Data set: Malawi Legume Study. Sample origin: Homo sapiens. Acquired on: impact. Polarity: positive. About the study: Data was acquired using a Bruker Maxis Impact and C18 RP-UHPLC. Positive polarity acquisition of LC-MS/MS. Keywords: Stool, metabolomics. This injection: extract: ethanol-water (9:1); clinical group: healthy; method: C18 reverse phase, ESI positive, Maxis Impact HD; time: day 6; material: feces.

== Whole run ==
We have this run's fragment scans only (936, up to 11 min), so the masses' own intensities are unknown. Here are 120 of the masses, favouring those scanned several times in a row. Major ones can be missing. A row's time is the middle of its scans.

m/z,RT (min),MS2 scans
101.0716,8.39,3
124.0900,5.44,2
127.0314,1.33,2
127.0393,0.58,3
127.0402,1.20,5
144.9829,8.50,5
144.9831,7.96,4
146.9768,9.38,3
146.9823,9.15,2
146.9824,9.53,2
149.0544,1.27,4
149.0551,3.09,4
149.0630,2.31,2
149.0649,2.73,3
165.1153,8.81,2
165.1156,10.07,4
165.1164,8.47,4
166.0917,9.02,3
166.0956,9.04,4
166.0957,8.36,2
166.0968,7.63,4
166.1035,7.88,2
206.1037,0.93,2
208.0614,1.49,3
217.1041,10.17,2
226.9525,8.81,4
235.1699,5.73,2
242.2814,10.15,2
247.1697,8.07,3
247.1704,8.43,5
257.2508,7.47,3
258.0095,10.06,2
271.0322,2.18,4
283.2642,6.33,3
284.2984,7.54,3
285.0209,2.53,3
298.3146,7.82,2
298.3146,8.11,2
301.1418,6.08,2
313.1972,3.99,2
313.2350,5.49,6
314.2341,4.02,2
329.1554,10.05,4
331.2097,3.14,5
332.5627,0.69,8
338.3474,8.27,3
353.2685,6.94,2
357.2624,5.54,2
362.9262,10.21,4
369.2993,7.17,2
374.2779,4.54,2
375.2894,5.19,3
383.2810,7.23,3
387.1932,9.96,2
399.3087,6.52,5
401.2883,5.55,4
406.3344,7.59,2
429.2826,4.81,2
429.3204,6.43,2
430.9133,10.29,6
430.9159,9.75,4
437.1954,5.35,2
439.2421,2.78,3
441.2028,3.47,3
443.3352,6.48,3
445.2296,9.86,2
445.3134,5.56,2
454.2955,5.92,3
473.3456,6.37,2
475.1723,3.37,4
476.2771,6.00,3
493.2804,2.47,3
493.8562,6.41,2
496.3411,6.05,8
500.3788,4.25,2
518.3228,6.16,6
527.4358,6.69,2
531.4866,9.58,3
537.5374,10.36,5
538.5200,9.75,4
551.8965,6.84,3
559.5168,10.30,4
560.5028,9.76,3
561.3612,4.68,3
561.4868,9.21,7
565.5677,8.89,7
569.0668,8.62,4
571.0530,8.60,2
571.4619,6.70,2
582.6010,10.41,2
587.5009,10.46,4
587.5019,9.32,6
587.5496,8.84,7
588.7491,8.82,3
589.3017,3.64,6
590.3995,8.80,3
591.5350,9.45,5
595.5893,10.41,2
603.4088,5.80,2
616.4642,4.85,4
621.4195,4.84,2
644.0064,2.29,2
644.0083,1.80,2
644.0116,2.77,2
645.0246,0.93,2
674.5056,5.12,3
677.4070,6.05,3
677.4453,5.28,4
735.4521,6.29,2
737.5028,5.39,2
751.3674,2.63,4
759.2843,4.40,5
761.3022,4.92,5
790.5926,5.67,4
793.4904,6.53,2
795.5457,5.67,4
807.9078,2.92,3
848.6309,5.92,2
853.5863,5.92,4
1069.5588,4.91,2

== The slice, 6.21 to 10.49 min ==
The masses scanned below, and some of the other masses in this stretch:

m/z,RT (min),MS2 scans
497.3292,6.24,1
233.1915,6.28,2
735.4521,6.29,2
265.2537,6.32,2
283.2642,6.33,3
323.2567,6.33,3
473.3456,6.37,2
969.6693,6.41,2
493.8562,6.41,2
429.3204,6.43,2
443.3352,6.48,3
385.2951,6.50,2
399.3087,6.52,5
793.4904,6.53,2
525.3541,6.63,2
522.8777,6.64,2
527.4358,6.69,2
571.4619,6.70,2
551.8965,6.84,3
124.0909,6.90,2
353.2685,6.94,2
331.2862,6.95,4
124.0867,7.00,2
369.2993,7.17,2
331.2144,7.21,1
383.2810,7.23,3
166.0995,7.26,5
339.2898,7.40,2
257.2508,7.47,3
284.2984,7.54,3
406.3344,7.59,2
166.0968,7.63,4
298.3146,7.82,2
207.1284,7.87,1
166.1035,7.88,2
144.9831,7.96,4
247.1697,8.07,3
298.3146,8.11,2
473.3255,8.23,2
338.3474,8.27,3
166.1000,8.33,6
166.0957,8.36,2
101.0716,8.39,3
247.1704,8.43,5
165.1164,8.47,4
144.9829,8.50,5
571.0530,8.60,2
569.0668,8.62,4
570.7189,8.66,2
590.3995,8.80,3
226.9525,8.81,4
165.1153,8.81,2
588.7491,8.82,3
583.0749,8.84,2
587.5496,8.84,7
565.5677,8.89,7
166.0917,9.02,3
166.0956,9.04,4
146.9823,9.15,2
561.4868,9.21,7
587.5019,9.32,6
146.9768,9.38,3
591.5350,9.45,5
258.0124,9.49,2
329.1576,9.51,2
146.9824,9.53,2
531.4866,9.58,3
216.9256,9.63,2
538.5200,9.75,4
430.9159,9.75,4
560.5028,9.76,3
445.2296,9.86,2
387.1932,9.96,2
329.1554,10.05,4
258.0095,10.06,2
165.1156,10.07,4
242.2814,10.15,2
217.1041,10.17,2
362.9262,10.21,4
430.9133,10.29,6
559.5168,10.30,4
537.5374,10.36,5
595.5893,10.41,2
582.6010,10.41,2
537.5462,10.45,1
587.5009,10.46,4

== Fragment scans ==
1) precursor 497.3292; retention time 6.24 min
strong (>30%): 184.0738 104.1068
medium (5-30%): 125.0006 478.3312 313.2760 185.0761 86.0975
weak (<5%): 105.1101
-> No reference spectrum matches. Formula: undetermined. Low-mass fragments fit 104.1068 C5H14NO+, 86.0975 C5H12N+. Commonly read as 104.1068 (choline), though other structures fit.

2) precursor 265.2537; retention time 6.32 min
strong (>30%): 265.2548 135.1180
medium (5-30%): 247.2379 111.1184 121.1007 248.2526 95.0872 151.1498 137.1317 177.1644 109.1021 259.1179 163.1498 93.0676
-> Ion formula C18H33O+; adduct and structure open. This scan alone may not settle the call.

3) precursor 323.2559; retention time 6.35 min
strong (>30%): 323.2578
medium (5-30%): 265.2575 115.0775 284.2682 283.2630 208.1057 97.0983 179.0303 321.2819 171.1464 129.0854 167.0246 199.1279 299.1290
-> Ion formula C20H35O3+; adduct and structure open. This scan alone may not settle the call.

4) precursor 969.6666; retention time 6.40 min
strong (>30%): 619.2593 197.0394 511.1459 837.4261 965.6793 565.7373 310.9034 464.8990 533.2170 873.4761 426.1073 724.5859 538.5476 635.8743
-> Ion formula C48H98NaO17+; adduct and structure open. Another ion of the same compound would help confirm this.

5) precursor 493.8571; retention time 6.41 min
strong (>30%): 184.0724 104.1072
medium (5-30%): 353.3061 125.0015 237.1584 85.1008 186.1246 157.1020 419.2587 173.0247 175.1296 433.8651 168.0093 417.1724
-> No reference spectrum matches. Formula: undetermined. Low-mass fragments fit 157.1020 C12H13+, 104.1072 C5H14NO+, 85.1008 C6H13+. Commonly read as 104.1072 (choline), though other structures fit.

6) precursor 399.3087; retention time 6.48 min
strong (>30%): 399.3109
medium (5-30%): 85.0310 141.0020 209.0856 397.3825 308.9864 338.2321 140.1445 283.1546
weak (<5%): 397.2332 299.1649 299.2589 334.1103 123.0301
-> Best ion formula, uncertain: C21H44NaO5+. Another ion of the same compound would help confirm this.

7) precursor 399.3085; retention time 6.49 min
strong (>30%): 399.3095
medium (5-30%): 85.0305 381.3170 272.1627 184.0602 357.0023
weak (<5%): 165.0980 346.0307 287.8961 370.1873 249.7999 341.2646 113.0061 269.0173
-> Best ion formula, uncertain: C21H44NaO5+. Another ion of the same compound would help confirm this.

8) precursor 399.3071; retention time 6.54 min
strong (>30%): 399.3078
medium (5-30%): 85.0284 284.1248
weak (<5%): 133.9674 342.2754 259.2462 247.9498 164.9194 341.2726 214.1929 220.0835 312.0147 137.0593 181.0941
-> Best ion formula, uncertain: C21H44NaO5+. Another ion of the same compound would help confirm this.

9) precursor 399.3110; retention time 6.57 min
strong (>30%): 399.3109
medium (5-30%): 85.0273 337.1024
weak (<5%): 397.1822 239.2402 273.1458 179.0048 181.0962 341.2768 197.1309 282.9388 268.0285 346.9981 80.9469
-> Best ion formula, uncertain: C21H44NaO5+. Another ion of the same compound would help confirm this.

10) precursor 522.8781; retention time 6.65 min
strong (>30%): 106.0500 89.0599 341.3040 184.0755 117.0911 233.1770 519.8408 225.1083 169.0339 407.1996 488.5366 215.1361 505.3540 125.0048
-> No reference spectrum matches. Formula: undetermined. Low-mass fragments fit 106.0500 C3H8NO3+, 89.0599 C4H9O2+. Commonly read as 89.0599 (polyethylene glycol unit), though other structures fit.

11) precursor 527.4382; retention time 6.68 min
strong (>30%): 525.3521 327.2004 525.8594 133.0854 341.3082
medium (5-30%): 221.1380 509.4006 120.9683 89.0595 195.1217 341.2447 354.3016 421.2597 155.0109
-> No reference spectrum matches. Formula: undetermined. Low-mass fragments fit 89.0595 C4H9O2+. Commonly read as 89.0595 (polyethylene glycol unit), though other structures fit.

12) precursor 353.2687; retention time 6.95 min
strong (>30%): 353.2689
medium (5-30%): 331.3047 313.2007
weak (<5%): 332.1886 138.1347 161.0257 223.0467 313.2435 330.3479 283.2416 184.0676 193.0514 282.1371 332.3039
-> Best ion formula, uncertain: C21H37O4+. This scan alone may not settle the call.

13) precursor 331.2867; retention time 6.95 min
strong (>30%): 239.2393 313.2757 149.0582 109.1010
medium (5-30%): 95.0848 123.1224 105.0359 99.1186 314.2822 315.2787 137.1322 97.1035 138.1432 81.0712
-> Ion formula C19H39O4+; adduct and structure open. Some main peaks are unassigned, so the spectrum may be mixed.

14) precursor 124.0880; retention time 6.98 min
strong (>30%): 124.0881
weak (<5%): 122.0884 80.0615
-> Best ion formula, uncertain: C6H10N3+. This scan alone may not settle the call.

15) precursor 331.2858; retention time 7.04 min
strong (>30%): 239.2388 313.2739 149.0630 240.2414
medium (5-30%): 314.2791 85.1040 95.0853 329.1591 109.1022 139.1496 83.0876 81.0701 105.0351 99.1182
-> C19H39O4+; most likely C19H38O4 as [M+H]+. No structure assigned.
Annotated peaks:
m/z 313.2739 C19H37O3+ (loss of H2O)
m/z 239.2388 C16H31O+ (loss of C3H8O3)
m/z 109.1022 C8H13+
m/z 99.1182 C7H15+
m/z 95.0853 C7H11+
m/z 81.0701 C6H9+

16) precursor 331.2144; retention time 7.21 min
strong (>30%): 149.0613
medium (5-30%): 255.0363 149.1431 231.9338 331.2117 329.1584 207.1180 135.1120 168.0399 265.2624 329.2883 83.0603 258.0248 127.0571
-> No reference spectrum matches. Formula: undetermined. Low-mass fragments fit 135.1120 C5H15N2O2+, 83.0603 C4H7N2+.

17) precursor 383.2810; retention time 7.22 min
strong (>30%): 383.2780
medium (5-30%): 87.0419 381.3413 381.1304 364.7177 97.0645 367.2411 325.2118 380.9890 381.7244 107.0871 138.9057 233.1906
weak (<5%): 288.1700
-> Best ion formula, uncertain: C22H39O5+. This scan alone may not settle the call.

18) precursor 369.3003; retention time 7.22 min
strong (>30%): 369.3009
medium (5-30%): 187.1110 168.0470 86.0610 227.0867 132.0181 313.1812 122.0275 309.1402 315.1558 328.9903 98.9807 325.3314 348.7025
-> Best ion formula, uncertain: C22H41O4+. This scan alone may not settle the call.

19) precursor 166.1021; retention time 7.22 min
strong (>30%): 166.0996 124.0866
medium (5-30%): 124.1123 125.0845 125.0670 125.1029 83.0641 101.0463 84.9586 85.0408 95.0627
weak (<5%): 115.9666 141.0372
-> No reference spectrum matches. Formula: undetermined.

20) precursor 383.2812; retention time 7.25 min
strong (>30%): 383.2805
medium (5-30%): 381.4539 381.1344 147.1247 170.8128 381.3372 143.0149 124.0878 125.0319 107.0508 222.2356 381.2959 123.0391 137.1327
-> Best ion formula, uncertain: C22H39O5+. This scan alone may not settle the call.

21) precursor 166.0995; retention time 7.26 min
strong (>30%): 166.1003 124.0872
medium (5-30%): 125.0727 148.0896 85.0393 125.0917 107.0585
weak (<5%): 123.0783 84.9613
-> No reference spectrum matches. Formula: undetermined. Losses from the precursor: H2O to 148.0896.

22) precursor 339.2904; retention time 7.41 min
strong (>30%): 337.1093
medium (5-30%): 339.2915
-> Best ion formula, uncertain: C21H39O3+. This scan alone may not settle the call. Some main peaks are unassigned, so the spectrum may be mixed.

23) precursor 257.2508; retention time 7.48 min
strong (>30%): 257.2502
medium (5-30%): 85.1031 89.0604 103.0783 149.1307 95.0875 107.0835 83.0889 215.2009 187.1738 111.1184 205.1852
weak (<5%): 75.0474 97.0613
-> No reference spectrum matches. Formula: undetermined.

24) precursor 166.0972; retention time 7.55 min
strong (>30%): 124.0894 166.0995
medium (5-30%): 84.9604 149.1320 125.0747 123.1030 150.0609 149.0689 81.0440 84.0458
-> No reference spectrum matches. Ranked ion formulas (unconfirmed): C8H12N3O+ 0.76. The first would be C8H11N3O as [M+H]+.

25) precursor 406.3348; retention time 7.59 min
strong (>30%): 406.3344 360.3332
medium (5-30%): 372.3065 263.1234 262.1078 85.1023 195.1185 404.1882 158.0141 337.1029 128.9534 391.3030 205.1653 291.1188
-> Best ion formula, uncertain: C25H44NO3+. This scan alone may not settle the call.

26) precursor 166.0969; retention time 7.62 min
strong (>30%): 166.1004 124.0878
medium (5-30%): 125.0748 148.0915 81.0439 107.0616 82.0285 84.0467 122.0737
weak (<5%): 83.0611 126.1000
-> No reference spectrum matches. Formula: undetermined. Low-mass fragments fit 83.0611 C4H7N2+, 82.0285 C4H4NO+.

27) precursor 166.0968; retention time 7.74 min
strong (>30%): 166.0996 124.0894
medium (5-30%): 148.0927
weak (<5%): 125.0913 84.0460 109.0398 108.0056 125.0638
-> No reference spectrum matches. Ranked ion formulas (unconfirmed): C8H12N3O+ 0.10.

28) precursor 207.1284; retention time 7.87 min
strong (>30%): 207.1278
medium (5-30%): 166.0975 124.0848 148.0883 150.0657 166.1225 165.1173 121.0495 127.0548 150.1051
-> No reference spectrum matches. Formula: undetermined. Losses from the precursor: C2H2O to 165.1173.

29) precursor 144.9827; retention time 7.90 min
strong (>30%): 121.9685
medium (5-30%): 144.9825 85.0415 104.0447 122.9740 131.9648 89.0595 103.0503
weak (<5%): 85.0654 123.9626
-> Best ion formula, uncertain: C5H2N2NaS+. This scan alone may not settle the call. Some main peaks are unassigned, so the spectrum may be mixed.

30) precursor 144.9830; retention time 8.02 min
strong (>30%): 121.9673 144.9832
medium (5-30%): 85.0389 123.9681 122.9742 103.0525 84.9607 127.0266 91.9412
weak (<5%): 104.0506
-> Reads as inorganic or metal-containing ion.

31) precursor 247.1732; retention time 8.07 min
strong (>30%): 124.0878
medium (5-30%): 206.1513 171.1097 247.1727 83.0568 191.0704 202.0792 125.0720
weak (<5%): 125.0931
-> The ion at 124.0878 would be the monomer if this is a proton-bound dimer. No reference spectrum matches. Ranked ion formulas (unconfirmed): C13H27O2S+ 0.15.

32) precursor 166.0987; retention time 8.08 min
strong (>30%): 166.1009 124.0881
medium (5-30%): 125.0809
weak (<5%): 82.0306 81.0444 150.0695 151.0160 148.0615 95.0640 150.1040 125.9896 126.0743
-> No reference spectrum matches. Formula: undetermined. Losses from the precursor: C2H2O to 124.0881. Low-mass fragments fit 81.0444 C4H5N2+.

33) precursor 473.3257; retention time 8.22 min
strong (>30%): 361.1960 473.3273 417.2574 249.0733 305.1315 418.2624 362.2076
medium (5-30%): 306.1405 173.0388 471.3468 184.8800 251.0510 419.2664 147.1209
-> Best ion formula, uncertain: C29H45O5+. This scan alone may not settle the call. Some main peaks are unassigned, so the spectrum may be mixed.

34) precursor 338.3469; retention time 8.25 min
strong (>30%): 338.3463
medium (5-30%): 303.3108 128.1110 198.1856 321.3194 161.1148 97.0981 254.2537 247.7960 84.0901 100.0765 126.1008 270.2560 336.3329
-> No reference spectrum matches. Formula: undetermined. Losses from the precursor: NH3 to 321.3194, H2O + NH3 to 303.3108. Low-mass fragments fit 100.0765 C5H10NO+.

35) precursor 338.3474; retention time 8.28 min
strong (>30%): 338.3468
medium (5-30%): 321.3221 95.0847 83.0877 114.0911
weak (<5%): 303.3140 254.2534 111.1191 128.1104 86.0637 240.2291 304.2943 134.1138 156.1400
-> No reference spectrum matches. Formula: undetermined. Losses from the precursor: NH3 to 321.3221.

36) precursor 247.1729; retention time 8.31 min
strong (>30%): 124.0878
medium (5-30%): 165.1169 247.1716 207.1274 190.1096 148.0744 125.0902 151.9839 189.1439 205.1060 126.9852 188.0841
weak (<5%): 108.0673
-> The ion at 124.0878 would be the monomer if this is a proton-bound dimer. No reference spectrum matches. Ranked ion formulas (unconfirmed): C13H27O2S+ 0.09.

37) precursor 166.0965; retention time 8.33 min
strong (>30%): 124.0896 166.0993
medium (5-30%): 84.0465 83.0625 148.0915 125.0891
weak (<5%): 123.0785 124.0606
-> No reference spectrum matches. Ranked ion formulas (unconfirmed): C8H12N3O+ 0.46.

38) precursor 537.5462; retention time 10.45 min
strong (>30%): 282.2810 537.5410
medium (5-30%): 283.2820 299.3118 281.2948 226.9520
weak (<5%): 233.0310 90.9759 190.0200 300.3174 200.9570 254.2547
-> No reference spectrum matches. Ranked ion formulas (unconfirmed): C33H69N4O+ 0.10.

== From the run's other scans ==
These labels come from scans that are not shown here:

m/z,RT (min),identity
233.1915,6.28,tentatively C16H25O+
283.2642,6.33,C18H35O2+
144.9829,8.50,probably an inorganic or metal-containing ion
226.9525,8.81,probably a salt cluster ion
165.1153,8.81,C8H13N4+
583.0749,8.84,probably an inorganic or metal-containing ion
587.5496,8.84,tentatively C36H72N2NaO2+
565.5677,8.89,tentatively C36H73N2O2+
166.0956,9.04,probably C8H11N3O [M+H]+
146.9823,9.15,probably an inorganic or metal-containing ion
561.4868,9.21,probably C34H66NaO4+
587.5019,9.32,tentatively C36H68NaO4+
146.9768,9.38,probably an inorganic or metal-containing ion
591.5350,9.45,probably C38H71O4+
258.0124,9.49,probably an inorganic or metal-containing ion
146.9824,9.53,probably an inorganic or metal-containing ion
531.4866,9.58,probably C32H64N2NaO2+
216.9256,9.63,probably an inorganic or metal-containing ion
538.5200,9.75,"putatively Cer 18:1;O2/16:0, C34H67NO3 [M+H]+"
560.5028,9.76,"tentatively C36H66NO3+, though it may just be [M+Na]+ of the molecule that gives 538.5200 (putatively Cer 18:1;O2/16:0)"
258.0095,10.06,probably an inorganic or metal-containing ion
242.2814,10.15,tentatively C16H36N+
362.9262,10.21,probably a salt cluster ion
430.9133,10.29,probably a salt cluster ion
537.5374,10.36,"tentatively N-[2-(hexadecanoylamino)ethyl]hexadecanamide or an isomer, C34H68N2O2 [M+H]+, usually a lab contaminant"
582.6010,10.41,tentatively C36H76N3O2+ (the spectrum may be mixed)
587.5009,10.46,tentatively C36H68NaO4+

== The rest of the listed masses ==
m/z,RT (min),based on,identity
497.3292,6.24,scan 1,unknown
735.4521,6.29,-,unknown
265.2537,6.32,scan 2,probably C18H33O+
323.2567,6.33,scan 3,probably C20H35O3+
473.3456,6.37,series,"likely an ethoxylated polymer, one of a series with steps of C2H4O"
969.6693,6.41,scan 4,probably C48H98NaO17+
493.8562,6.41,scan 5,unknown
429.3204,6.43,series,"likely an ethoxylated polymer, one of a series with steps of C2H4O"
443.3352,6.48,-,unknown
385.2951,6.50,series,"likely an ethoxylated polymer, one of a series with steps of C2H4O"
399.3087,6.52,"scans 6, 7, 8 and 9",tentatively C21H44NaO5+
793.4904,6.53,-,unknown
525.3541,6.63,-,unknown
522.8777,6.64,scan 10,unknown
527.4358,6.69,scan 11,unknown
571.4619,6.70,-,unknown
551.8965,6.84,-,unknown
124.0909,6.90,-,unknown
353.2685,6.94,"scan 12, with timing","tentatively C21H37O4+, though it may just be [M+Na]+ of the molecule that gives 331.2862 (C19H38O4)"
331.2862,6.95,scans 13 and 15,probably C19H38O4 [M+H]+
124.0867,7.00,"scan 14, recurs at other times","tentatively C6H10N3+ (perhaps background, or a peak's tail)"
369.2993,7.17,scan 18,tentatively C22H41O4+
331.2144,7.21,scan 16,unknown
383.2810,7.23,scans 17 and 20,tentatively C22H39O5+
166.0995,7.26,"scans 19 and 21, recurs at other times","unknown (perhaps background, or a peak's tail)"
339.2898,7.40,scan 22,tentatively C21H39O3+ (the spectrum may be mixed)
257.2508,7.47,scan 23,unknown
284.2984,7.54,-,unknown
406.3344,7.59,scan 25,tentatively C25H44NO3+
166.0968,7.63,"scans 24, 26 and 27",unknown
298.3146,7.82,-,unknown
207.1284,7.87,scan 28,unknown
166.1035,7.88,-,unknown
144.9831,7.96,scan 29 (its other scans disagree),tentatively C5H2N2NaS+ (the spectrum may be mixed)
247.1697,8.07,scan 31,unknown
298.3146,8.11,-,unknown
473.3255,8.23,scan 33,tentatively C29H45O5+ (the spectrum may be mixed)
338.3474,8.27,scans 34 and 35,unknown
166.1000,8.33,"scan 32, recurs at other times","unknown (perhaps background, or a peak's tail)"
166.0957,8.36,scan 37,unknown
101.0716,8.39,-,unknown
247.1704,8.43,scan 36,unknown
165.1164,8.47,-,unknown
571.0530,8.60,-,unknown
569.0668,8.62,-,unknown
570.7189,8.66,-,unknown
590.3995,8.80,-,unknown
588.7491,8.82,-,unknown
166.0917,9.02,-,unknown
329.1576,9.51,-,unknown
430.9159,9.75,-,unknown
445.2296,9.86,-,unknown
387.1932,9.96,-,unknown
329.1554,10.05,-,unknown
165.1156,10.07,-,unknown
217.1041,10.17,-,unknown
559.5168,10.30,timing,"probably [M+Na]+ of the molecule that gives 537.5374 (tentatively N-[2-(hexadecanoylamino)ethyl]hexadecanamide or an isomer), usually a lab contaminant"
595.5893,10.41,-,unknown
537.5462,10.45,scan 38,unknown

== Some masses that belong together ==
- At 10.36 min, 2 masses probably come from one molecule, tentatively N-[2-(hexadecanoylamino)ethyl]hexadecanamide or an isomer (C34H68N2O2), usually a lab contaminant: 537.5374 [M+H]+ and 559.5168 [M+Na]+.